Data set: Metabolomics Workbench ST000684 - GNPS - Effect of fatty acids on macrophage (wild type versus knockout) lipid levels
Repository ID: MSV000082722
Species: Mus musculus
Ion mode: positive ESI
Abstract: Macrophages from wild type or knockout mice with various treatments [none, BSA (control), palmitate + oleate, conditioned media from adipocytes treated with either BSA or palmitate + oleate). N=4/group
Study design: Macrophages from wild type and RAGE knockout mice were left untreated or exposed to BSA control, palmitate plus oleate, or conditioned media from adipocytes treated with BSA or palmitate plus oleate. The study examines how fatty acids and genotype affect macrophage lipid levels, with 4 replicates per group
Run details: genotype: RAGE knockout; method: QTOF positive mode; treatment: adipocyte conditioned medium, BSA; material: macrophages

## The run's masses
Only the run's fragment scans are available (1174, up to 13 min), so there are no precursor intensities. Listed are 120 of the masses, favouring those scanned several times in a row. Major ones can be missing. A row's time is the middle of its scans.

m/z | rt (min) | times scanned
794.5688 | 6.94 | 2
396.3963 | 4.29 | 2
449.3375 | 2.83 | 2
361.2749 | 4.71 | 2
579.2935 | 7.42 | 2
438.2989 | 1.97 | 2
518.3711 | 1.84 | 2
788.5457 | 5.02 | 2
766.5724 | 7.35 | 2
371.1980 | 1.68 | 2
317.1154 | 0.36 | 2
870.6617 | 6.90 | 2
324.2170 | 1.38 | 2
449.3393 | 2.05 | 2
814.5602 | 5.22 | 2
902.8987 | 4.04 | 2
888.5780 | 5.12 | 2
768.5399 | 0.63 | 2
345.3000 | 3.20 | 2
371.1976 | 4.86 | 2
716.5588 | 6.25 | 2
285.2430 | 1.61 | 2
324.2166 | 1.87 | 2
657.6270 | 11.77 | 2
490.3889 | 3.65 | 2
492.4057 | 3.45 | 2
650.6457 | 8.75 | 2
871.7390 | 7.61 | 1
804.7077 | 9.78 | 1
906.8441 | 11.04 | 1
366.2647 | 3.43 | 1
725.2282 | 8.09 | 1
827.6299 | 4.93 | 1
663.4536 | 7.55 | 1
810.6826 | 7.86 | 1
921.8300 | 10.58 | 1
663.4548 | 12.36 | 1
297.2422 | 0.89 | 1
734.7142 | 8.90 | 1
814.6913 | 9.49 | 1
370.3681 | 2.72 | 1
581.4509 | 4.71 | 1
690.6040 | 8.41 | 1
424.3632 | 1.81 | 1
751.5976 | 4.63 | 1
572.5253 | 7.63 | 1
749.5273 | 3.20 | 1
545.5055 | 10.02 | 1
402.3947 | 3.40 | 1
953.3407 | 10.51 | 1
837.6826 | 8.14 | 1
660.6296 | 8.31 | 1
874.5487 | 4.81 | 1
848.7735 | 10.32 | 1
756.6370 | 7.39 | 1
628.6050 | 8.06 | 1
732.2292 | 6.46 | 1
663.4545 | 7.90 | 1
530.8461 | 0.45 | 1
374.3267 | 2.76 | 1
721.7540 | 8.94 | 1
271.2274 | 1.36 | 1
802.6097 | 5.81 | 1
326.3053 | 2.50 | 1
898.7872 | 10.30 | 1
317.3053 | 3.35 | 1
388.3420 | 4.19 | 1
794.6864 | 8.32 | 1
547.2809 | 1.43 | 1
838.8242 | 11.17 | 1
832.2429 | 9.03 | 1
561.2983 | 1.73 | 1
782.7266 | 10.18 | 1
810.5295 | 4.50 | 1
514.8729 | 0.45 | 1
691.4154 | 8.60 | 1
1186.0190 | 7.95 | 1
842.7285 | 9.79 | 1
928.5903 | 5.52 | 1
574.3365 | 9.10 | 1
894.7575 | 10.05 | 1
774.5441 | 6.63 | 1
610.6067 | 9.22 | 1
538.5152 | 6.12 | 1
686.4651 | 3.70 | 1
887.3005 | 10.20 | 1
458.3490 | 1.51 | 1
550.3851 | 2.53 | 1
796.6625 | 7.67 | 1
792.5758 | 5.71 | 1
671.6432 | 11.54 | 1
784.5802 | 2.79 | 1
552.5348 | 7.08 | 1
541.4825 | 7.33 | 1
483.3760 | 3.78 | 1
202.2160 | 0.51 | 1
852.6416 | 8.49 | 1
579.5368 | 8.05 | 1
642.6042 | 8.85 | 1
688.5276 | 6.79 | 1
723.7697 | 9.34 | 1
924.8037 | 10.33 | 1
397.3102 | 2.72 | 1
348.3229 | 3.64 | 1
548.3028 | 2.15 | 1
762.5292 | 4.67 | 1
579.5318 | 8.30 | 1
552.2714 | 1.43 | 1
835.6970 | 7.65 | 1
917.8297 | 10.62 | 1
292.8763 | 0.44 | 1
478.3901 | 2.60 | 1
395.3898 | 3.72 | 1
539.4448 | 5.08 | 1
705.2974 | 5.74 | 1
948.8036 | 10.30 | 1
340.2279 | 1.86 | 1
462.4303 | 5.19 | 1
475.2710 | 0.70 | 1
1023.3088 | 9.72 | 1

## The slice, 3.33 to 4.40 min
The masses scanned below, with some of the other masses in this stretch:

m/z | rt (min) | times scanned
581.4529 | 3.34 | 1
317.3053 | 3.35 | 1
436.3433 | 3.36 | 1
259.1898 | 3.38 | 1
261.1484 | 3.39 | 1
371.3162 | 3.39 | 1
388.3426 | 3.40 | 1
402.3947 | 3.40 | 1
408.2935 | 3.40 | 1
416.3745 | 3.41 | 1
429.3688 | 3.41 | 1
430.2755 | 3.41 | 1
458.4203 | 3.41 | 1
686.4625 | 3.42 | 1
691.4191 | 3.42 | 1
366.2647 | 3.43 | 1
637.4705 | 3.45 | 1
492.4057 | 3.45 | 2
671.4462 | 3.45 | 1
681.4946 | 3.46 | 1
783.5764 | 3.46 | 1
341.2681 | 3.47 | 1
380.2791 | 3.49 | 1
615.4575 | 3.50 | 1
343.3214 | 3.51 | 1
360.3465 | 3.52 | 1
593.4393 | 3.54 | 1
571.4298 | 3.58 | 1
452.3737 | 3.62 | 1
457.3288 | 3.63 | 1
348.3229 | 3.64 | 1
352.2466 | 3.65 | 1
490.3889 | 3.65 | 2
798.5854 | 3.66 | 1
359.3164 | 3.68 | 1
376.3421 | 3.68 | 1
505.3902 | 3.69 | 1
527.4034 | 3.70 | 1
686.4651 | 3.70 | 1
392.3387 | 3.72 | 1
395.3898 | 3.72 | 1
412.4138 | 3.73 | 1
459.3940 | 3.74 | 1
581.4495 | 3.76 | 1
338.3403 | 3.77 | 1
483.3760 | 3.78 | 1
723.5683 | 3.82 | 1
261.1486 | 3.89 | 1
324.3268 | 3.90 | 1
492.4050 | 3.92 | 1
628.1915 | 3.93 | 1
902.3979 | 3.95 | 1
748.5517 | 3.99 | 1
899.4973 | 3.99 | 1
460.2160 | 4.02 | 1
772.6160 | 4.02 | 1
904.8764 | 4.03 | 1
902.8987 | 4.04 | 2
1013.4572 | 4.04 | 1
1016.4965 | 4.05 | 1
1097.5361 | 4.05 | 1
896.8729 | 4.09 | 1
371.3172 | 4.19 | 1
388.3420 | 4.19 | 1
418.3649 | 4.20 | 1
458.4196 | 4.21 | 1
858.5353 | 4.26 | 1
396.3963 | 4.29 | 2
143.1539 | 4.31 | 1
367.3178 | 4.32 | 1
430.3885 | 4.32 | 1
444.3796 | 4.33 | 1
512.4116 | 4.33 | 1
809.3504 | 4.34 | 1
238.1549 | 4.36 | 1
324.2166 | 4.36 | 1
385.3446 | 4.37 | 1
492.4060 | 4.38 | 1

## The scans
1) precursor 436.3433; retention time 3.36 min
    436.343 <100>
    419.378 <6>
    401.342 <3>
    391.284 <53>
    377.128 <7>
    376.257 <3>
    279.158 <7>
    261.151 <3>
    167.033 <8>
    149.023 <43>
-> Likely formula C26H42O4 ([M+NH4]+, ion C26H46NO4+). Class: Benzene and substituted derivatives.

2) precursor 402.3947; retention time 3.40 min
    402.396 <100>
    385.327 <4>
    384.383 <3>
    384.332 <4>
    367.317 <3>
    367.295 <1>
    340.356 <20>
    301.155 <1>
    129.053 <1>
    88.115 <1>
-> Likely formula C24H51NO3 ([M+H]+, ion C24H52NO3+).
Chance of each structure for C24H51NO3 [M+H]+:
  2-[2-(2-hydroxyethoxy)ethyl-octadecylamino]ethanol, CCCCCCCCCCCCCCCCCCN(CCO)CCOCCO (28%)
  none of these (72%)

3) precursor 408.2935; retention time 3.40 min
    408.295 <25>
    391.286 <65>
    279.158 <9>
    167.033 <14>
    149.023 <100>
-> Tentative composition C24H42NO2S+. This scan alone may not settle the call. Some main peaks are unassigned, so the spectrum may be mixed.

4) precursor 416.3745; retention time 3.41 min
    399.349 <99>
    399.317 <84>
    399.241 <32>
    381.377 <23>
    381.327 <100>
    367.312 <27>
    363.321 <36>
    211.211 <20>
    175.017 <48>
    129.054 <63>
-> Losses from the precursor: NH3 to 399.349.

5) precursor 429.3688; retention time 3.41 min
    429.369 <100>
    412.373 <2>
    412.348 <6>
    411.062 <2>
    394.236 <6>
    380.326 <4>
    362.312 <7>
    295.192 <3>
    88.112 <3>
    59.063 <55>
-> Ion formula C24H49N2O4+; adduct and structure open. Another ion of the same compound would help confirm this.

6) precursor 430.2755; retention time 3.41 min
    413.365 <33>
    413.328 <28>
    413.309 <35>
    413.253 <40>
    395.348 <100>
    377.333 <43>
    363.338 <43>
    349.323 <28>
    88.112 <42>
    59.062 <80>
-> Tentative composition C24H41NNaO2S+. Another ion of the same compound would help confirm this.

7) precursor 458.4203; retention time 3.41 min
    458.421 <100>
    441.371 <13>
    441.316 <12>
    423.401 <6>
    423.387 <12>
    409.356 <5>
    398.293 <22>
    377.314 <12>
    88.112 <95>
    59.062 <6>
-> Tentative composition C27H56NO4+. This scan alone may not settle the call.

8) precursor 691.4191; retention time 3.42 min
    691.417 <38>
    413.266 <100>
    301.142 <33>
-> Ion formula C40H60NaO8+; adduct and structure open.

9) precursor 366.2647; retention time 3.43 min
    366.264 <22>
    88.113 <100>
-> Tentative composition C21H36NO4+. This scan alone may not settle the call.

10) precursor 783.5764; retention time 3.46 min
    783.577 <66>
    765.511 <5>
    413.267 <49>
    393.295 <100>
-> Likely formula C46H80O8 ([M+Na]+, ion C46H80NaO8+).

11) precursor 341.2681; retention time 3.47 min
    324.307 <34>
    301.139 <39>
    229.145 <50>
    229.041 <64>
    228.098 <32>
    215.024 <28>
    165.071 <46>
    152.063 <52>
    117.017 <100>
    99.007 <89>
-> Ion formula C20H37O4+; adduct and structure open. This scan alone may not settle the call.

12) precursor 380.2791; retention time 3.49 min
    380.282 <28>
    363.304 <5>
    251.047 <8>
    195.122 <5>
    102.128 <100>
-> Tentative formulas, best first: C22H38NO4+ 0.51. If right, neutral C22H37NO4, [M+H]+. By mass alone: 102.128 C6H16N+.

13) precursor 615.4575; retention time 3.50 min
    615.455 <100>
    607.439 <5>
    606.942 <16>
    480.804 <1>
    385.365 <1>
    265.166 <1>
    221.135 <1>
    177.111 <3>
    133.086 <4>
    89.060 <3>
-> By mass alone: 133.086 C6H13O3+, 89.060 C4H9O2+. Commonly read as 133.086 (polyethylene glycol unit), 89.060 (polyethylene glycol unit), though other structures fit.

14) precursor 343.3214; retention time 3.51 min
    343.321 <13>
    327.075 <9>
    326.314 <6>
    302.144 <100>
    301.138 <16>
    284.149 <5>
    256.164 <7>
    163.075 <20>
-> Ion formula C21H43O3+; adduct and structure open. Some main peaks are unassigned, so the spectrum may be mixed.

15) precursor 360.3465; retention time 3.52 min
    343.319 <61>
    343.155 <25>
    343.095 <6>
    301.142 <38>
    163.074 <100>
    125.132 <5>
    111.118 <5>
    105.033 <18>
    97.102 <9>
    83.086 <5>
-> Losses from the precursor: NH3 to 343.319. By mass alone: 97.102 C7H13+.

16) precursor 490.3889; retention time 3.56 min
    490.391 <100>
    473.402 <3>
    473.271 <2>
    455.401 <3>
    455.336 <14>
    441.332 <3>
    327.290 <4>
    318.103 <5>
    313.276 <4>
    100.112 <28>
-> Tentative composition C30H52NO4+. This scan alone may not settle the call.

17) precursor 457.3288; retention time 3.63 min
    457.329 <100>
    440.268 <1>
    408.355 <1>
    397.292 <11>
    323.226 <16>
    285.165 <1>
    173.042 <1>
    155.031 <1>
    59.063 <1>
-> Ion formula C27H46NaO4+; adduct and structure open. Another ion of the same compound would help confirm this.

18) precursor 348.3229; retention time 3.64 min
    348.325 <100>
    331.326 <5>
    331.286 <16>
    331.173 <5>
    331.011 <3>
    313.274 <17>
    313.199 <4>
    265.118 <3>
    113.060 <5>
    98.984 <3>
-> By mass alone: 113.060 C6H9O2+.

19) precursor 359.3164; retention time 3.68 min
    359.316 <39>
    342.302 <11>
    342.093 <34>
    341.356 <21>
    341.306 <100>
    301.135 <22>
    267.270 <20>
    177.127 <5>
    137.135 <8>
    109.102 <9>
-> Ion formula C21H43O4+; adduct and structure open. This scan alone may not settle the call.

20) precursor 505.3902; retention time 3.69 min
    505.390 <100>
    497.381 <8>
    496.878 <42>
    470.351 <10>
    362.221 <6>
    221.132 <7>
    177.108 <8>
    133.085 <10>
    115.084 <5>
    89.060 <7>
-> Losses from the precursor: H2O + NH3 to 470.351. By mass alone: 89.060 C4H9O2+. Commonly read as 89.060 (polyethylene glycol unit), though other structures fit.

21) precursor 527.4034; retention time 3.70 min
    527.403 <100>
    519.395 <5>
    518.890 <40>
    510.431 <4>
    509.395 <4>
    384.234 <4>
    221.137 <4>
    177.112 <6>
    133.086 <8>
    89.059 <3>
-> By mass alone: 133.086 C6H13O3+, 89.059 C4H9O2+. Commonly read as 133.086 (polyethylene glycol unit), though other structures fit.

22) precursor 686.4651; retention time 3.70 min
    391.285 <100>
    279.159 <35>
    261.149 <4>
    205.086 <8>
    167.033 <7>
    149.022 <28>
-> Tentative composition C40H64NO8+. Another ion of the same compound would help confirm this.

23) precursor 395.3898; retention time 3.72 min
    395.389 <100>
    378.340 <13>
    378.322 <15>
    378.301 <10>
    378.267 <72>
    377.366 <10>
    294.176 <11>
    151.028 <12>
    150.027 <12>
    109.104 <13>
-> Not annotated.

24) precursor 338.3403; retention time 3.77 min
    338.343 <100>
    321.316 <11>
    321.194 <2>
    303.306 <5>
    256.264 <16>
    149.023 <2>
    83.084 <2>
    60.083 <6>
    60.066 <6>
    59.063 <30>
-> Ion formula C22H44NO+; adduct and structure open.

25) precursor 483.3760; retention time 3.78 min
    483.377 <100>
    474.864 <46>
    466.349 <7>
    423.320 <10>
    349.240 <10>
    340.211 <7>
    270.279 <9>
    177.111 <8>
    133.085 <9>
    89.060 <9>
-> Losses from the precursor: NH3 to 466.349. By mass alone: 89.060 C4H9O2+. Commonly read as 89.060 (polyethylene glycol unit), though other structures fit.

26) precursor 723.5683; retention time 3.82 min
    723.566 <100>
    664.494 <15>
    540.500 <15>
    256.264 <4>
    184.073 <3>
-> Probably SM 33:0;O4, C38H79N2O8P, as [M+H]+.

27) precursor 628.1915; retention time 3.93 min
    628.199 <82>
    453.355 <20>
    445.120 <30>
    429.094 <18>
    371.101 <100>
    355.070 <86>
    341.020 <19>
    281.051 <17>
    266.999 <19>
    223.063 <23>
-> Unknown.

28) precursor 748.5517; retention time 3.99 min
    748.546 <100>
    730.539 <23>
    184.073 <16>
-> Tentative formulas, best first: C47H74NO6+ 0.85; C45H75NNaO6+ 0.15. If right, neutral C47H73NO6, [M+H]+. Losses from the precursor: H2O to 730.539.

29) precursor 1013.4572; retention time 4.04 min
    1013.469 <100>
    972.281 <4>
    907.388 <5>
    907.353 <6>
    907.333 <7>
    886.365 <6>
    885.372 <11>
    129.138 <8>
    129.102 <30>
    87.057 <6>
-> By mass alone: 129.138 C7H17N2+, 129.102 C6H13N2O+.

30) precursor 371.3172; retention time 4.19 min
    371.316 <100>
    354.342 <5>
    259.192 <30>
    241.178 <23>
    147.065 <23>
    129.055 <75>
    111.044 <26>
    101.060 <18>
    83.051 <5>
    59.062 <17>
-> Tentative composition C22H43O4+. The call may need more than this one scan.
Chance of each structure for C22H42O4 [M+H]+:
  Di(2-ethylhexyl) adipate, CCCCC(CC)COC(=O)CCCCC(=O)OCC(CC)CCCC (33%)
  Dioctyl adipate, CCCCCCCCOC(=O)CCCCC(=O)OCCCCCCCC (6%)
  none of these (61%)

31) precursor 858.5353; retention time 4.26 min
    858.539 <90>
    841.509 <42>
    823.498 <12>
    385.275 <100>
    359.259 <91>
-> Losses from the precursor: NH3 to 841.509, H2O + NH3 to 823.498.

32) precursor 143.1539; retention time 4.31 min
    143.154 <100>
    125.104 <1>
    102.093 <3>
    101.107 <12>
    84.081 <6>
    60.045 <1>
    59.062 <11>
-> Likely formula C8H18N2 ([M+H]+, ion C8H19N2+). Class: Organonitrogen compounds.
Chance of each structure for C8H18N2 [M+H]+:
  N,N'-di(propan-2-yl)ethene-1,2-diamine, CC(C)NC=CNC(C)C (6%)
  N,N'-di(propan-2-yl)ethanimidamide, CC(=NC(C)C)NC(C)C (6%)
  none of these (88%)

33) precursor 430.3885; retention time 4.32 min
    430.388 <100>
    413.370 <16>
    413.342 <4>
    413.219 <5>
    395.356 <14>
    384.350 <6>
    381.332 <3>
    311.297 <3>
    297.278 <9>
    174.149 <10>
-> By mass alone: 174.149 C9H20NO2+.

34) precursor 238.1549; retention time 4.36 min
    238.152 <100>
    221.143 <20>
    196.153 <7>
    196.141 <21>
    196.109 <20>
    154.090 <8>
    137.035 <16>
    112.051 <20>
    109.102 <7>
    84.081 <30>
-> By mass alone: 109.102 C8H13+, 84.081 C5H10N+. Commonly read as 84.081 (lysine or pipecolate immonium), though other structures fit.

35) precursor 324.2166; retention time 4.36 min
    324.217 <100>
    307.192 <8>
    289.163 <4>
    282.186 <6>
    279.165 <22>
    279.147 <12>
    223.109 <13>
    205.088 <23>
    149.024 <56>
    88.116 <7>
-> Tentative composition C18H30NO4+. The call may need more than this one scan.

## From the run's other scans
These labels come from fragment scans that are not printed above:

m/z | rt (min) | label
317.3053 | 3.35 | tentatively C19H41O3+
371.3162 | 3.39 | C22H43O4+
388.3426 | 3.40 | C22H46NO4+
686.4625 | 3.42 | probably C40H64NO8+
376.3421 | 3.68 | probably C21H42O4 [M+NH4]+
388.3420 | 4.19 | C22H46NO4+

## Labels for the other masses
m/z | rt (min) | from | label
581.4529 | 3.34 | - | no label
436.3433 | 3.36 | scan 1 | probably C26H42O4 [M+NH4]+
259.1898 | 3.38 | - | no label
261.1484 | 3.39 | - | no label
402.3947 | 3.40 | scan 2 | probably C24H51NO3 [M+H]+
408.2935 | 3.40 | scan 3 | tentatively C24H42NO2S+ (the spectrum may be mixed)
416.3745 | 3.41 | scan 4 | no label
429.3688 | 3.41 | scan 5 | probably C24H49N2O4+
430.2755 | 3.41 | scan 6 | tentatively C24H41NNaO2S+
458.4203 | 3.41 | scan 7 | tentatively C27H56NO4+
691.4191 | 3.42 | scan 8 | C40H60NaO8+
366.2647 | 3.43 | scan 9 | tentatively C21H36NO4+
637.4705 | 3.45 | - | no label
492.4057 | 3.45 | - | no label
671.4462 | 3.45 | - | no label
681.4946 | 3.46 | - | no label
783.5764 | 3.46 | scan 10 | probably C46H80O8 [M+Na]+
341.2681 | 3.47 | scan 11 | probably C20H37O4+
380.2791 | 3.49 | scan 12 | no label
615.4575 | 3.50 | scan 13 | no label
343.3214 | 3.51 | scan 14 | probably C21H43O3+ (the spectrum may be mixed)
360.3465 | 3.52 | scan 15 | no label
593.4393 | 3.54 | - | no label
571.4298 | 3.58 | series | probably an ethoxylated polymer, in a series 44.026 Da apart in neutral mass
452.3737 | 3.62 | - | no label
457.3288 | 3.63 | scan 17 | probably C27H46NaO4+
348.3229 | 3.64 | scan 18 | no label
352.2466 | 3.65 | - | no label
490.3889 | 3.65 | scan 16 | tentatively C30H52NO4+
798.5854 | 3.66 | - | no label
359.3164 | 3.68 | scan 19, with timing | probably [M+H]+ of the molecule that gives 376.3421 (C21H42O4)
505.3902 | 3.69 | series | probably an ethoxylated polymer, in a series 44.026 Da apart in neutral mass
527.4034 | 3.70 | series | probably an ethoxylated polymer, in a series 44.026 Da apart in neutral mass
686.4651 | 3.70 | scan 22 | tentatively C40H64NO8+
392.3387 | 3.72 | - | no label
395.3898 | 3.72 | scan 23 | no label
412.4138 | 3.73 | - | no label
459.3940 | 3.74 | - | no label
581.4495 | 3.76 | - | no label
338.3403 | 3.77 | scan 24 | probably C22H44NO+
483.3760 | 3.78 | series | probably an ethoxylated polymer, in a series 44.026 Da apart in neutral mass
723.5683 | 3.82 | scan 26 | likely SM 33:0;O4, C38H79N2O8P [M+H]+
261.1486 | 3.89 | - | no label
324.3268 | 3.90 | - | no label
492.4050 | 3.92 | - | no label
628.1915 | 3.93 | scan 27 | no label
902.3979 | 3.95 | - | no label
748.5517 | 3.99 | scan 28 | no label
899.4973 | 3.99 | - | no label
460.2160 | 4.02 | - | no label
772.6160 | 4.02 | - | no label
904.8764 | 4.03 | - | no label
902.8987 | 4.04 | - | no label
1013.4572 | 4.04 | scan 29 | no label
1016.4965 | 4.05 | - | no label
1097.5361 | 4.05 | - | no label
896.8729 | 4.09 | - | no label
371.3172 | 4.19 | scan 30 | tentatively C22H43O4+
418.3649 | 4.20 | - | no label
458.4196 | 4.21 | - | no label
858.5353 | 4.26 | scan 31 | no label
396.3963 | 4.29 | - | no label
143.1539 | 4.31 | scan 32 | probably C8H18N2 [M+H]+
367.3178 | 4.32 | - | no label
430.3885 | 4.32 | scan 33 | no label
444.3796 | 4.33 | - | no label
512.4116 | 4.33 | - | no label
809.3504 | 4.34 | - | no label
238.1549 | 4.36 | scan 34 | no label
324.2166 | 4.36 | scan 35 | tentatively C18H30NO4+
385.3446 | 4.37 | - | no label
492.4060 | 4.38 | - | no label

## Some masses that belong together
- At 3.68 min, 2 masses probably come from one molecule, C21H42O4: 376.3421 [M+NH4]+ and 359.3164 [M+H]+.